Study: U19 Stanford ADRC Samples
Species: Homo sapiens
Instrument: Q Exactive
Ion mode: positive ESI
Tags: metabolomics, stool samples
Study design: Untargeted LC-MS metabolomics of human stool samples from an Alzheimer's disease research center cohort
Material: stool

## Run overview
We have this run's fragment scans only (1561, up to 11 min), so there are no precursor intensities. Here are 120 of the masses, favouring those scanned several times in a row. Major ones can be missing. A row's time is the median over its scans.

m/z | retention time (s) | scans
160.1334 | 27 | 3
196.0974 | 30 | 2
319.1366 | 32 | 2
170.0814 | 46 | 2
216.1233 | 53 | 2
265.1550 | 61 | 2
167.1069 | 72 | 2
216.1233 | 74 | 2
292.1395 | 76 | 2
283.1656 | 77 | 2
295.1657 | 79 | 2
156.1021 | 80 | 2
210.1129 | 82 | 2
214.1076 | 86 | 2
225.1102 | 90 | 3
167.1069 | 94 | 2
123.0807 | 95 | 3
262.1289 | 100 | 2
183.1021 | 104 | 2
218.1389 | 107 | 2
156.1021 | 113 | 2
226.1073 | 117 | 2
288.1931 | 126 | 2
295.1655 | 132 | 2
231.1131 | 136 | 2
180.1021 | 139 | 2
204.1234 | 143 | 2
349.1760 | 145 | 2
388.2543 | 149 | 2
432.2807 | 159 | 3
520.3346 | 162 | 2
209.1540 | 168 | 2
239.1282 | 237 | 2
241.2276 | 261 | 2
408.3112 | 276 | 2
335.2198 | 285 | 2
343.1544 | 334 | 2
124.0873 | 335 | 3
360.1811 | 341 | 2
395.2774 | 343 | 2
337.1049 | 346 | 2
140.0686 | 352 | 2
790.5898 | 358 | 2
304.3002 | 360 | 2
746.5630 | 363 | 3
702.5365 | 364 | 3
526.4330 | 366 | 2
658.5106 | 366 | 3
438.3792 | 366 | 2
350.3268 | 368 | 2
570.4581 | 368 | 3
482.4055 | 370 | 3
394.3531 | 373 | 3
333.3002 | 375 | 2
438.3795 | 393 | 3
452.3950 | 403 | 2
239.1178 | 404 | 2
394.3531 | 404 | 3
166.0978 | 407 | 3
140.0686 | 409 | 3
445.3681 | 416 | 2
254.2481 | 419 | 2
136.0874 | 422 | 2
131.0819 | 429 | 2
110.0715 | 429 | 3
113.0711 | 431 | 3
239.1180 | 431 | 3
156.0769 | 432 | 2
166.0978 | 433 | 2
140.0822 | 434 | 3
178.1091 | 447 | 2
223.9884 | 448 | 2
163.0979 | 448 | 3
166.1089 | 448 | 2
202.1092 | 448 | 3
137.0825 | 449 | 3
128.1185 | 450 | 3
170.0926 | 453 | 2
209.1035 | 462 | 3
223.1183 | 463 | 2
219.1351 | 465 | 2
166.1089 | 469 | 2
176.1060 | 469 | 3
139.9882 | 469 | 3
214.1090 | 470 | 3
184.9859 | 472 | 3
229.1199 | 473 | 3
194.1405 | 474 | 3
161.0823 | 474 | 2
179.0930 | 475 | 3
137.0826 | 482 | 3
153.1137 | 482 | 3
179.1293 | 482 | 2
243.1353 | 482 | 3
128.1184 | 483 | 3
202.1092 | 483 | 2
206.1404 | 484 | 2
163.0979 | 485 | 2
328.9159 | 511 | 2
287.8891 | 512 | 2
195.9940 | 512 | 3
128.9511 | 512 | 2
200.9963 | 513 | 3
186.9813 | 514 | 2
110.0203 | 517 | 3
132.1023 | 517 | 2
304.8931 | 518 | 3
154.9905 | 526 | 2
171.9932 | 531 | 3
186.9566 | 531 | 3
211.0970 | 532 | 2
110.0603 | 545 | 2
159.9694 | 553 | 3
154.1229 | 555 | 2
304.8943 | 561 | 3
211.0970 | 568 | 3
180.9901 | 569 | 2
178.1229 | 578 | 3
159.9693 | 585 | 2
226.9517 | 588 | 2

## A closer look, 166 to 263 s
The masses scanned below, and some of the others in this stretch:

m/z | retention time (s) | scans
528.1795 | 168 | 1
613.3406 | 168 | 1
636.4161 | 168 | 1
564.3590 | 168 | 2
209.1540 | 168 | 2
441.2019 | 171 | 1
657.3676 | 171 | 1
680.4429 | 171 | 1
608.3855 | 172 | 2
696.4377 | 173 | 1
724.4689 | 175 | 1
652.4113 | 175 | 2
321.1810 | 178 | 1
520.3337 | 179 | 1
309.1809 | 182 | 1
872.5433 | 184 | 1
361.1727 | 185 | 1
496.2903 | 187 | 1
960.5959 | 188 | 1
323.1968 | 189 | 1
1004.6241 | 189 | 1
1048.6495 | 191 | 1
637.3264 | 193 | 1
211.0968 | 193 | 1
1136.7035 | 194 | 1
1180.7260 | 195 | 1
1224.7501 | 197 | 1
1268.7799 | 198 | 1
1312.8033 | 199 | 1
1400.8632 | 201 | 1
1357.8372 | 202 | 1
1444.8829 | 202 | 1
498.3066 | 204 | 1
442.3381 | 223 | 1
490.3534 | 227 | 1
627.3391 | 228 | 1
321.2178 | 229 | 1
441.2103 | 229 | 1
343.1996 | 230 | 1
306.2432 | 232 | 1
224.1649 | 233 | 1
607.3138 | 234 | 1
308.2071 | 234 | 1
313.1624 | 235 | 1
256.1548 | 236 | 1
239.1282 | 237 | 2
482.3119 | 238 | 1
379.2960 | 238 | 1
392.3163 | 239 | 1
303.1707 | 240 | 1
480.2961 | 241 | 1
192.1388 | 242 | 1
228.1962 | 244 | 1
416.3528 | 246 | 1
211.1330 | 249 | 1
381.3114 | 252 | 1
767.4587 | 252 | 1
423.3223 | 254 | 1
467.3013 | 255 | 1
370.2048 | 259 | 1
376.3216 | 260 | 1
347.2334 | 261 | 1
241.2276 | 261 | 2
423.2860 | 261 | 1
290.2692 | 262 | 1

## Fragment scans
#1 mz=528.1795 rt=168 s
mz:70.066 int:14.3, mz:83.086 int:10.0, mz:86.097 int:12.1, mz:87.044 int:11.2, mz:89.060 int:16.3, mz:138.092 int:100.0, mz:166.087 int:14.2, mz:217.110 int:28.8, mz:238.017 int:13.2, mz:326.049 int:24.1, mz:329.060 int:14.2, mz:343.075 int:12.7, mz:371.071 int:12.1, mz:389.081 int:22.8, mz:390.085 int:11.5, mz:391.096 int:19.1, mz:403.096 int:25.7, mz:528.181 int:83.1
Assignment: Low-mass fragments fit 166.087 C9H12NO2+, 138.092 C8H12NO+, 89.060 C4H9O2+, 87.044 C4H7O2+, 86.097 C5H12N+, 83.086 C6H11+, 70.066 C4H8N+. Candidate ion formulas, none certain: C26H30N3O7S+ 0.13.

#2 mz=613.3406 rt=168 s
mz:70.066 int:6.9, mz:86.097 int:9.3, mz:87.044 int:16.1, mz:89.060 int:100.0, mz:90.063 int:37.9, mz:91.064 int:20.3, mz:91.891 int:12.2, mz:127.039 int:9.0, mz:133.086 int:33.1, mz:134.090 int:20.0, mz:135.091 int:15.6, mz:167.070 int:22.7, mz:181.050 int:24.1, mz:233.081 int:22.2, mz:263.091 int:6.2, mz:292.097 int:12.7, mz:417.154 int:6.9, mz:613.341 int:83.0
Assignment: C26H54O14, seen as [M+Na]+; assigned to HO-PEG13-OH, OCCOCCOCCOCCOCCOCCOCCOCCOCCOCCOCCOCCOCCO. Class: Organooxygen compounds. Another ion of the same compound would help confirm this.
Fragment ions: 613.341 C26H54NaO14+ (precursor) | 263.091 C14H15O5+ | 233.081 C13H13O4+ | 181.050 C9H9O4+ | 167.070 C9H11O3+ | 133.086 C6H13O3+ (*CCOCCOCCO) | 127.039 C6H7O3+ | 89.060 C4H9O2+ (*CCOCCO) | 87.044 C4H7O2+

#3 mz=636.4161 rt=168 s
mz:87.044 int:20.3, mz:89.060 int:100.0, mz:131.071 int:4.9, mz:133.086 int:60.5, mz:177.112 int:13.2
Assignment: Likely formula C28H58O14 ([M+NH4]+, ion C28H62NO14+). Class: Organooxygen compounds.
Structure candidates for C28H58O14 [M+NH4]+, most likely first: CCOCCOCCOCCOCCOCCOCCOCCOCCOCCOCCOCCOCCOCCO: 0.19 | OCCOCCOCCOCCOCCOCCOCCCCOCCOCCOCCOCCOCCOCCO (in silico): 0.13 | none of these: 0.68
Fragment ions: 177.112 C8H17O4+ | 133.086 C6H13O3+ | 131.071 C6H11O3+ | 89.060 C4H9O2+ | 87.044 C4H7O2+

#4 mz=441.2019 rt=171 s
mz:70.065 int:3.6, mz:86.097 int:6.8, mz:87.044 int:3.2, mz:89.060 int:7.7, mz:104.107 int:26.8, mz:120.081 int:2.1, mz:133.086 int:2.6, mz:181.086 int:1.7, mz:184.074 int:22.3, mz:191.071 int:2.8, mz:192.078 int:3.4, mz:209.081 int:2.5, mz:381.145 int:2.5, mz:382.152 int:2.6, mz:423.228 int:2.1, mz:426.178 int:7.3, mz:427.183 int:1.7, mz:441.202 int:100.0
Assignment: Low-mass fragments fit 133.086 C6H13O3+, 120.081 C8H10N+, 104.107 C5H14NO+, 89.060 C4H9O2+, 87.044 C4H7O2+, 86.097 C5H12N+, 70.065 C4H8N+. Candidate ion formulas, none certain: C24H29N2O6+ 0.29.

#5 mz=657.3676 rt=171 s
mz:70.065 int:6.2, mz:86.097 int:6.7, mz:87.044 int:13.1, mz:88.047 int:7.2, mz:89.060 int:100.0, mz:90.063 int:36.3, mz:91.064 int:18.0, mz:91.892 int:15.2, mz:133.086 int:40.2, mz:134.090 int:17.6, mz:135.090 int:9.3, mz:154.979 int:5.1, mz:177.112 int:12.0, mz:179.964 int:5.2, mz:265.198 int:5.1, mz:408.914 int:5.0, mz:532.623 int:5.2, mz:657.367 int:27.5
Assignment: [M+Na]+ of C28H58O15, probably HO-PEG14-OH, OCCOCCOCCOCCOCCOCCOCCOCCOCCOCCOCCOCCOCCOCCO. Class: Organooxygen compounds. Another ion of the same compound would help confirm this.
Fragment ions: 657.367 C28H58NaO15+ (precursor) | 177.112 C8H17O4+ (*CCOCCOCCOCCO) | 133.086 C6H13O3+ (*CCOCCOCCO) | 89.060 C4H9O2+ (*CCOCCO) | 87.044 C4H7O2+

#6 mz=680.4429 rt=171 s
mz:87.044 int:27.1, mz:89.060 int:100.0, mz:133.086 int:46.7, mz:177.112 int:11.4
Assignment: Likely formula C30H62O15 ([M+NH4]+, ion C30H66NO15+). Class: Organooxygen compounds.
Structure candidates for C30H62O15 [M+NH4]+, most likely first: CCOCCOCCOCCOCCOCCOCCOCCOCCOCCOCCOCCOCCOCCOCCO: 0.43 | OCCOCCOCCOCCOCCOCCOCCCCOCCOCCOCCOCCOCCOCCOCCO: 0.17 | none of these: 0.40
Fragment ions: 177.112 C8H17O4+ | 133.086 C6H13O3+ | 89.060 C4H9O2+ | 87.044 C4H7O2+

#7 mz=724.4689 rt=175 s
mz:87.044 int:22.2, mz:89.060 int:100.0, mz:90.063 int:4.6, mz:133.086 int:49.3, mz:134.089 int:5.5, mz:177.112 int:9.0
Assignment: Ion formula probably C32H70NO16+.
Structure candidates for C32H66O16 [M+NH4]+, most likely first: OCCOCCOCCOCCOCCOCCOCCOCCCCOCCOCCOCCOCCOCCOCCOCCO (in silico): 0.11 | CCOCCOCCOCCOCCOCCOCCOCCOCCOCCOCCOCCOCCOCCOCCOCCO: 0.04 | none of these: 0.85
Fragment ions: 177.112 C8H17O4+ | 133.086 C6H13O3+ | 89.060 C4H9O2+ | 87.044 C4H7O2+

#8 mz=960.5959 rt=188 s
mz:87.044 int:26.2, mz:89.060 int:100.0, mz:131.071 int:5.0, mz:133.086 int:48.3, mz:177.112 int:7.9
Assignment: [M+NH4]+ of C42H86O22, probably OCCOCCOCCOCCOCCOCCOCCOCCOCCOCCOCCOCCOCCOCCOCCOCCOCCOCCOCCOCCOCCO. Class: Organooxygen compounds.
Structure candidates for C42H86O22 [M+NH4]+, most likely first: OCCOCCOCCOCCOCCOCCOCCOCCOCCOCCOCCOCCOCCOCCOCCOCCOCCOCCOCCOCCOCCO: 0.77 | none of these: 0.23
Fragment ions: 177.112 C8H17O4+ (*CCOCCOCCOCCO) | 133.086 C6H13O3+ (*CCOCCOCCO) | 131.071 C6H11O3+ | 89.060 C4H9O2+ (*CCOCCO) | 87.044 C4H7O2+

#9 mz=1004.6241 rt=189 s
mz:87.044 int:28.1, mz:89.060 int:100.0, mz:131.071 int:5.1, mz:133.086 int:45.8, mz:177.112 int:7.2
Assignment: [M+NH4]+ of C44H90O23, probably OCCOCCOCCOCCOCCOCCOCCOCCOCCOCCOCCOCCOCCOCCOCCOCCOCCOCCOCCOCCOCCOCCO. Class: Organooxygen compounds.
Structure candidates for C44H90O23 [M+NH4]+, most likely first: OCCOCCOCCOCCOCCOCCOCCOCCOCCOCCOCCOCCOCCOCCOCCOCCOCCOCCOCCOCCOCCOCCO: 0.75 | none of these: 0.25
Fragment ions: 177.112 C8H17O4+ (*CCOCCOCCOCCO) | 133.086 C6H13O3+ (*CCOCCOCCO) | 131.071 C6H11O3+ | 89.060 C4H9O2+ (*CCOCCO) | 87.044 C4H7O2+

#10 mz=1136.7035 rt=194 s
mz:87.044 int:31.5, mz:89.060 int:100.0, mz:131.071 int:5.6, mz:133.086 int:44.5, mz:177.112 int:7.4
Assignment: [M+NH4]+ of C50H102O26; best candidate, uncertain: OCCOCCOCCOCCOCCOCCOCCOCCOCCOCCOCCOCCOCCOCCOCCOCCOCCOCCOCCOCCOCCOCCOCCOCCOCCO.
Structure candidates for C50H102O26 [M+NH4]+, most likely first: OCCOCCOCCOCCOCCOCCOCCOCCOCCOCCOCCOCCOCCOCCOCCOCCOCCOCCOCCOCCOCCOCCOCCOCCOCCO: 0.67 | none of these: 0.33
Fragment ions: 177.112 C8H17O4+ | 133.086 C6H13O3+ | 131.071 C6H11O3+ | 89.060 C4H9O2+ | 87.044 C4H7O2+

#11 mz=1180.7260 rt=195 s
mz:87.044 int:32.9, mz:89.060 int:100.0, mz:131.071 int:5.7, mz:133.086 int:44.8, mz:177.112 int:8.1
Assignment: [M+NH4]+ of C52H106O27; best candidate, uncertain: OCCOCCOCCOCCOCCOCCOCCOCCOCCOCCOCCOCCOCCOCCOCCOCCOCCOCCOCCOCCOCCOCCOCCOCCOCCOCCO.
Structure candidates for C52H106O27 [M+NH4]+, most likely first: OCCOCCOCCOCCOCCOCCOCCOCCOCCOCCOCCOCCOCCOCCOCCOCCOCCOCCOCCOCCOCCOCCOCCOCCOCCOCCO: 0.56 | none of these: 0.44
Fragment ions: 177.112 C8H17O4+ | 133.086 C6H13O3+ | 131.071 C6H11O3+ | 89.060 C4H9O2+ | 87.044 C4H7O2+

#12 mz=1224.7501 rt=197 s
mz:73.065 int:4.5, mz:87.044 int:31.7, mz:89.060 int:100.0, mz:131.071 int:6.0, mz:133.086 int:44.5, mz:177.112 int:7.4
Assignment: Likely formula C54H110O28 ([M+NH4]+, ion C54H114NO28+).
Structure candidates for C54H110O28 [M+NH4]+, most likely first: heptacosaethylene glycol, OCCOCCOCCOCCOCCOCCOCCOCCOCCOCCOCCOCCOCCOCCOCCOCCOCCOCCOCCOCCOCCOCCOCCOCCOCCOCCOCCO: 0.43 | none of these: 0.57
Fragment ions: 177.112 C8H17O4+ | 133.086 C6H13O3+ | 131.071 C6H11O3+ | 89.060 C4H9O2+ | 87.044 C4H7O2+ | 73.065 C4H9O+

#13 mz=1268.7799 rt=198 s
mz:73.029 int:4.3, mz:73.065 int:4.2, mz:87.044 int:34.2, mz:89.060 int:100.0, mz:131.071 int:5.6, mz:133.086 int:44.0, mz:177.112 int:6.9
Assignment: [M+NH4]+ of C56H114O29; best candidate, uncertain: OCCOCCOCCOCCOCCOCCOCCOCCOCCOCCOCCOCCOCCOCCOCCOCCOCCOCCOCCOCCOCCOCCOCCOCCOCCOCCOCCOCCO.
Structure candidates for C56H114O29 [M+NH4]+, most likely first: OCCOCCOCCOCCOCCOCCOCCOCCOCCOCCOCCOCCOCCOCCOCCOCCOCCOCCOCCOCCOCCOCCOCCOCCOCCOCCOCCOCCO: 0.51 | none of these: 0.49
Fragment ions: 177.112 C8H17O4+ | 133.086 C6H13O3+ | 131.071 C6H11O3+ | 89.060 C4H9O2+ | 87.044 C4H7O2+ | 73.065 C4H9O+ | 73.029 C3H5O2+

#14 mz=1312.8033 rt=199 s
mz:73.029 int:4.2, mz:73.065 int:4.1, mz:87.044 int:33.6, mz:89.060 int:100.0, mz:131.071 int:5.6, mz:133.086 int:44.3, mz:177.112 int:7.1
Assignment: [M+NH4]+ of C58H118O30; best candidate, uncertain: OCCOCCOCCOCCOCCOCCOCCOCCOCCOCCOCCOCCOCCOCCOCCOCCOCCOCCOCCOCCOCCOCCOCCOCCOCCOCCOCCOCCOCCO.
Structure candidates for C58H118O30 [M+NH4]+, most likely first: OCCOCCOCCOCCOCCOCCOCCOCCOCCOCCOCCOCCOCCOCCOCCOCCOCCOCCOCCOCCOCCOCCOCCOCCOCCOCCOCCOCCOCCO: 0.53 | none of these: 0.47
Fragment ions: 177.112 C8H17O4+ | 133.086 C6H13O3+ | 131.071 C6H11O3+ | 89.060 C4H9O2+ | 87.044 C4H7O2+ | 73.065 C4H9O+ | 73.029 C3H5O2+

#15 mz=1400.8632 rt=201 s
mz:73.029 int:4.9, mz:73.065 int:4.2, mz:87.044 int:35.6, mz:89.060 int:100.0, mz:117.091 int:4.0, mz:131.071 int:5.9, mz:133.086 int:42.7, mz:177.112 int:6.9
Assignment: Low-mass fragments fit 133.086 C6H13O3+, 131.071 C6H11O3+, 89.060 C4H9O2+, 87.044 C4H7O2+.

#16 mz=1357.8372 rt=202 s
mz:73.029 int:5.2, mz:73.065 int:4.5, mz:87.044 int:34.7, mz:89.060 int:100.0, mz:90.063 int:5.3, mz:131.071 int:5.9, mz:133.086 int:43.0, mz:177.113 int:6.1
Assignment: Low-mass fragments fit 133.086 C6H13O3+, 131.071 C6H11O3+, 89.060 C4H9O2+, 87.044 C4H7O2+, 73.029 C3H5O2+.

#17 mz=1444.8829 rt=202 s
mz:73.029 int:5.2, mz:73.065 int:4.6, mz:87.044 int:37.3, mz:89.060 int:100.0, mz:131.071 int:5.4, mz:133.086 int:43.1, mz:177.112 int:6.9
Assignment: Low-mass fragments fit 133.086 C6H13O3+, 131.071 C6H11O3+, 89.060 C4H9O2+, 87.044 C4H7O2+, 73.029 C3H5O2+.

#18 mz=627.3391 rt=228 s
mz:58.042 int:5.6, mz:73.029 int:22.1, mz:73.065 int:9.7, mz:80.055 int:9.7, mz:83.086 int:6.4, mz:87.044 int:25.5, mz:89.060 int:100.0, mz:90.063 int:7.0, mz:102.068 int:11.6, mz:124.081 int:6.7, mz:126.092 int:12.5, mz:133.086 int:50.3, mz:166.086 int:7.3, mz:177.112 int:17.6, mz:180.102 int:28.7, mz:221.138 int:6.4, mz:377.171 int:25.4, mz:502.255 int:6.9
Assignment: Likely formula C33H46N4O8 ([M+H]+, ion C33H47N4O8+). Class: Tetrapyrroles and derivatives. This scan alone may not settle the call.
Fragment ions: 502.255 C26H36N3O7+ | 377.171 C19H25N2O6+ | 180.102 C10H14NO2+ | 166.086 C9H12NO2+ | 126.092 C7H12NO+ | 87.044 C4H7O2+ | 83.086 C6H11+ | 73.065 C4H9O+ | 73.029 C3H5O2+

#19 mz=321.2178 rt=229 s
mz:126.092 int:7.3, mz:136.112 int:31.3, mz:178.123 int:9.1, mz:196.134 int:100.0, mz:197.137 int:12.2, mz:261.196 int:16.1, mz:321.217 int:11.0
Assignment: Ion formula probably C18H29N2O3+.
Fragment ions: 321.217 C18H29N2O3+ (precursor) | 261.196 C16H25N2O+ | 196.134 C11H18NO2+ | 178.123 C11H16NO+ | 136.112 C9H14N+ | 126.092 C7H12NO+

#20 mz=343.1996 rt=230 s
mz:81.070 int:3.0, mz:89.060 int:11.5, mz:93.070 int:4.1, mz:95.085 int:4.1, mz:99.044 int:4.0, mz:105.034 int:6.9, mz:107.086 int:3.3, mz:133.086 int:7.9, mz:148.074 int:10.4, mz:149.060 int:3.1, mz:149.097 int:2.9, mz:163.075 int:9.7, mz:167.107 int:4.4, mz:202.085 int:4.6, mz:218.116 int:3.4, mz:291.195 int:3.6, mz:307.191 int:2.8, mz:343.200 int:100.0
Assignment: Ion formula probably C18H28N2NaO3+.
Fragment ions: 343.200 C18H28N2NaO3+ (precursor) | 291.195 C18H27O3+ | 218.116 C11H17NNaO2+ | 202.085 C10H13NNaO2+ | 167.107 C10H15O2+ | 163.075 C10H11O2+ | 149.097 C10H13O+ | 149.060 C9H9O2+ | 148.074 C7H11NNaO+ | 107.086 C8H11+ | 105.034 C7H5O+ | 99.044 C5H7O2+ | 95.085 C7H11+ | 93.070 C7H9+ | 81.070 C6H9+

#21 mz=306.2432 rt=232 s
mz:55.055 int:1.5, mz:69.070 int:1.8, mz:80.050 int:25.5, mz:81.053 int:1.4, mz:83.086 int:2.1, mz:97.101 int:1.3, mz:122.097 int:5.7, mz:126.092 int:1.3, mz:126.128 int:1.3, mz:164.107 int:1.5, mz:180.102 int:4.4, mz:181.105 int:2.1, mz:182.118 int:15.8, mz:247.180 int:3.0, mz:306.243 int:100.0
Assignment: Composition C19H32NO2+; not identified further.
Structure candidates for C19H32NO2 [M]+, most likely first: 14-pyridin-1-ium-1-yltetradecanoic acid, O=C(O)CCCCCCCCCCCCC[n+]1ccccc1: 0.11 | none of these: 0.89
Fragment ions: 306.243 C19H32NO2+ (precursor) | 182.118 C10H16NO2+ | 180.102 C10H14NO2+ | 164.107 C10H14NO+ | 126.128 C8H16N+ | 126.092 C7H12NO+ | 122.097 C8H12N+ | 97.101 C7H13+ | 83.086 C6H11+ | 80.050 C5H6N+ | 69.070 C5H9+ | 55.055 C4H7+

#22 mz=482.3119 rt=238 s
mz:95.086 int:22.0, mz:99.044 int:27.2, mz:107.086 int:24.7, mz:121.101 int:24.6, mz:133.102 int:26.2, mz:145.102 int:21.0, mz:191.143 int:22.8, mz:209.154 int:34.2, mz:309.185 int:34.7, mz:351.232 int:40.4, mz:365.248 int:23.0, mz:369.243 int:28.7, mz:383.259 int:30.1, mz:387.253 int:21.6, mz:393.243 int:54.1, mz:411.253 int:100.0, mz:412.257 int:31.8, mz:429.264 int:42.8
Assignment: Likely formula C26H40O7 ([M+NH4]+, ion C26H44NO7+).
Fragment ions: 429.264 C26H37O5+ | 411.253 C26H35O4+ | 393.243 C26H33O3+ | 387.253 C24H35O4+ | 383.259 C25H35O3+ | 369.243 C24H33O3+ | 365.248 C25H33O2+ | 351.232 C24H31O2+ | 209.154 C13H21O2+ | 191.143 C13H19O+ | 145.102 C11H13+ | 133.102 C10H13+ | 121.101 C9H13+ | 107.086 C8H11+ | 99.044 C5H7O2+ | 95.086 C7H11+

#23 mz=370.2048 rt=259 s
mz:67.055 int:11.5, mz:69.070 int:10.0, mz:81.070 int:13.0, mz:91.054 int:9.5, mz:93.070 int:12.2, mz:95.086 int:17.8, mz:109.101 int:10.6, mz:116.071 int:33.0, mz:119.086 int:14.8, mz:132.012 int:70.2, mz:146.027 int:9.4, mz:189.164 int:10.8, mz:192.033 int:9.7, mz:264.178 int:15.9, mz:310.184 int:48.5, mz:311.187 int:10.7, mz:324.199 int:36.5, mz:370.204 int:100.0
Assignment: Likely formula C19H31NO4S ([M+H]+, ion C19H32NO4S+). Class: Carboxylic acids and derivatives.
Fragment ions: 370.204 C19H32NO4S+ (precursor) | 324.199 C18H30NO2S+ | 310.184 C17H28NO2S+ | 264.178 C16H26NS+ | 192.033 C6H10NO4S+ | 189.164 C14H21+ | 146.027 C5H8NO2S+ | 132.012 C4H6NO2S+ | 119.086 C9H11+ | 116.071 C5H10NO2+ | 109.101 C8H13+ | 95.086 C7H11+ | 93.070 C7H9+ | 91.054 C7H7+ | 81.070 C6H9+ | 69.070 C5H9+ | 67.055 C5H7+

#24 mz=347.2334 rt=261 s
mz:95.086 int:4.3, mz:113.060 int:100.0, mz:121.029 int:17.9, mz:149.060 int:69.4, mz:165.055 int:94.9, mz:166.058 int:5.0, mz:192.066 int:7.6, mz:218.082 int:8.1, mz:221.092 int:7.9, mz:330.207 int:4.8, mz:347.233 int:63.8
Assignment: Composition C20H31N2O3+; not identified further.
Fragment ions: 347.233 C20H31N2O3+ (precursor) | 330.207 C20H28NO3+ | 221.092 C11H13N2O3+ | 218.082 C12H12NO3+ | 192.066 C10H10NO3+ | 165.055 C9H9O3+ | 149.060 C9H9O2+ | 121.029 C7H5O2+ | 113.060 C6H9O2+ | 95.086 C7H11+

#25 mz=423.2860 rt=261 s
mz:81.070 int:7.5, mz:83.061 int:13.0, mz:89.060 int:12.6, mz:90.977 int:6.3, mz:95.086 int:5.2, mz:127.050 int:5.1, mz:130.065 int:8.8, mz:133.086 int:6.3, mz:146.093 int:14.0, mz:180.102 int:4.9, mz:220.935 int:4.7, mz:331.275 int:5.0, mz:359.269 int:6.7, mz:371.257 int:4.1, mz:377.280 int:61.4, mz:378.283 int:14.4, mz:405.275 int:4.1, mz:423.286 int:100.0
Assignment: Likely formula C23H38N2O5 ([M+H]+, ion C23H39N2O5+).
Fragment ions: 423.286 C23H39N2O5+ (precursor) | 405.275 C23H37N2O4+ | 377.280 C22H37N2O3+ | 359.269 C22H35N2O2+ | 331.275 C21H35N2O+ | 180.102 C10H14NO2+ | 130.065 C9H8N+ | 127.050 C5H7N2O2+ | 95.086 C7H11+ | 83.061 C4H7N2+ | 81.070 C6H9+

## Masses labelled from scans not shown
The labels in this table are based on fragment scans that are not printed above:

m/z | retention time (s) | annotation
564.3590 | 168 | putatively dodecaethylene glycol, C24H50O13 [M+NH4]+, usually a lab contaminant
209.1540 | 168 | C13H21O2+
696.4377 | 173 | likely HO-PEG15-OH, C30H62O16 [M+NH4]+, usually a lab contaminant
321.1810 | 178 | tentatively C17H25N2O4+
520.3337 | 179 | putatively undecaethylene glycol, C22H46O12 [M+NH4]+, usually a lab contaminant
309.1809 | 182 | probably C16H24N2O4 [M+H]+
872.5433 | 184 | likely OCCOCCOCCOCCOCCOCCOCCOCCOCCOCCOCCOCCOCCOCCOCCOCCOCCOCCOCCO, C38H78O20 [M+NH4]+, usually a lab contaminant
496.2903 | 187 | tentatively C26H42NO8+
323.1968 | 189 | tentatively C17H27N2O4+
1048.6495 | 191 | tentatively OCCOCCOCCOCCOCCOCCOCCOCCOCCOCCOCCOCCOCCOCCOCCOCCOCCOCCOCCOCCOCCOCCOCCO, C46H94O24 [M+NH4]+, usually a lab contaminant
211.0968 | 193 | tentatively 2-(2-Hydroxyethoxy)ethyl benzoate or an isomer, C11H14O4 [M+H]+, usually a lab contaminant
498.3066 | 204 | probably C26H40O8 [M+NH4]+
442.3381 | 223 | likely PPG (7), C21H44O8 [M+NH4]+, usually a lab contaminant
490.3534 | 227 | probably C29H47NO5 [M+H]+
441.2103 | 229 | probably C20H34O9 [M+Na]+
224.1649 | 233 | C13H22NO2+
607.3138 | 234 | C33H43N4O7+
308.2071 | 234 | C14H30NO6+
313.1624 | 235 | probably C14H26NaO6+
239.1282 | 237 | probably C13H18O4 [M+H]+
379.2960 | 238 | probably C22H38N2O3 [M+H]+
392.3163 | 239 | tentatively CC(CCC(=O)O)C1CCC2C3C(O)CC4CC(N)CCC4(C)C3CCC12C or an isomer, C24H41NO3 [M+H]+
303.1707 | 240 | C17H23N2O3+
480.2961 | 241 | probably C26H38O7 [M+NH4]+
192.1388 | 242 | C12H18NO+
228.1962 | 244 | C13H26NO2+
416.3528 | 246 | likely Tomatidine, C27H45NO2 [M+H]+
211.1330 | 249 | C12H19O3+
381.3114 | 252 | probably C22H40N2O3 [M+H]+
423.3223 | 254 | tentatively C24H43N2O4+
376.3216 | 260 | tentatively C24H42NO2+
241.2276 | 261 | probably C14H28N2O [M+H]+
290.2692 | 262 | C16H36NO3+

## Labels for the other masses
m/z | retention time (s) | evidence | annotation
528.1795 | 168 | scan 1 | unknown
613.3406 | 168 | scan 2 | likely HO-PEG13-OH, C26H54O14 [M+Na]+, usually a lab contaminant
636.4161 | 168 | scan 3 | probably C28H58O14 [M+NH4]+, in a PEG-type series, so probably a contaminant
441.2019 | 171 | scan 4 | unknown
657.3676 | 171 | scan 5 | likely HO-PEG14-OH, C28H58O15 [M+Na]+, usually a lab contaminant
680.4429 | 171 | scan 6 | probably C30H62O15 [M+NH4]+, in a PEG-type series, so probably a contaminant
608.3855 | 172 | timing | probably [M+NH4]+ of the molecule that gives 613.3406 (likely HO-PEG13-OH), usually a lab contaminant
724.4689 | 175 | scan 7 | tentatively C32H70NO16+, in a PEG-type series, so probably a contaminant
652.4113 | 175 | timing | probably [M+NH4]+ of the molecule that gives 657.3676 (likely HO-PEG14-OH), usually a lab contaminant
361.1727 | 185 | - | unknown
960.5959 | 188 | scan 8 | likely OCCOCCOCCOCCOCCOCCOCCOCCOCCOCCOCCOCCOCCOCCOCCOCCOCCOCCOCCOCCOCCO, C42H86O22 [M+NH4]+, usually a lab contaminant
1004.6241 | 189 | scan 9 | likely OCCOCCOCCOCCOCCOCCOCCOCCOCCOCCOCCOCCOCCOCCOCCOCCOCCOCCOCCOCCOCCOCCO, C44H90O23 [M+NH4]+, usually a lab contaminant
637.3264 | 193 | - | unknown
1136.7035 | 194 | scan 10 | tentatively OCCOCCOCCOCCOCCOCCOCCOCCOCCOCCOCCOCCOCCOCCOCCOCCOCCOCCOCCOCCOCCOCCOCCOCCOCCO, C50H102O26 [M+NH4]+, usually a lab contaminant
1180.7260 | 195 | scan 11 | tentatively OCCOCCOCCOCCOCCOCCOCCOCCOCCOCCOCCOCCOCCOCCOCCOCCOCCOCCOCCOCCOCCOCCOCCOCCOCCOCCO, C52H106O27 [M+NH4]+, usually a lab contaminant
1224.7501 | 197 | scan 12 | probably C54H110O28 [M+NH4]+, in a PEG-type series, so probably a contaminant
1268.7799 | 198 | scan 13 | tentatively OCCOCCOCCOCCOCCOCCOCCOCCOCCOCCOCCOCCOCCOCCOCCOCCOCCOCCOCCOCCOCCOCCOCCOCCOCCOCCOCCOCCO, C56H114O29 [M+NH4]+, usually a lab contaminant
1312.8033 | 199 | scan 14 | tentatively OCCOCCOCCOCCOCCOCCOCCOCCOCCOCCOCCOCCOCCOCCOCCOCCOCCOCCOCCOCCOCCOCCOCCOCCOCCOCCOCCOCCOCCO, C58H118O30 [M+NH4]+, usually a lab contaminant
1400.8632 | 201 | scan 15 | unknown
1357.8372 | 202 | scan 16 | unknown
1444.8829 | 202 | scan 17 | unknown
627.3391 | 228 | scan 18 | probably C33H46N4O8 [M+H]+
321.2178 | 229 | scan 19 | tentatively C18H29N2O3+
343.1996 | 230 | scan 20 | tentatively C18H28N2NaO3+
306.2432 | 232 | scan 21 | C19H32NO2+
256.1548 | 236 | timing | probably [M+NH4]+ of the molecule that gives 239.1282 (C13H18O4)
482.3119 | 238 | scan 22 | probably C26H40O7 [M+NH4]+
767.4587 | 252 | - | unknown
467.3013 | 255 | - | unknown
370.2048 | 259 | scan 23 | probably C19H31NO4S [M+H]+
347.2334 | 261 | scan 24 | C20H31N2O3+
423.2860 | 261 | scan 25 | probably C23H38N2O5 [M+H]+

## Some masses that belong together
- At 168 s, 2 masses probably come from one molecule, likely HO-PEG13-OH (C26H54O14), usually a lab contaminant: 613.3406 [M+Na]+ and 608.3855 [M+NH4]+.
- At 171 s, 2 masses probably come from one molecule, likely HO-PEG14-OH (C28H58O15), usually a lab contaminant: 657.3676 [M+Na]+ and 652.4113 [M+NH4]+.
- At 237 s, 2 masses probably come from one molecule, C13H18O4: 239.1282 [M+H]+ and 256.1548 [M+NH4]+.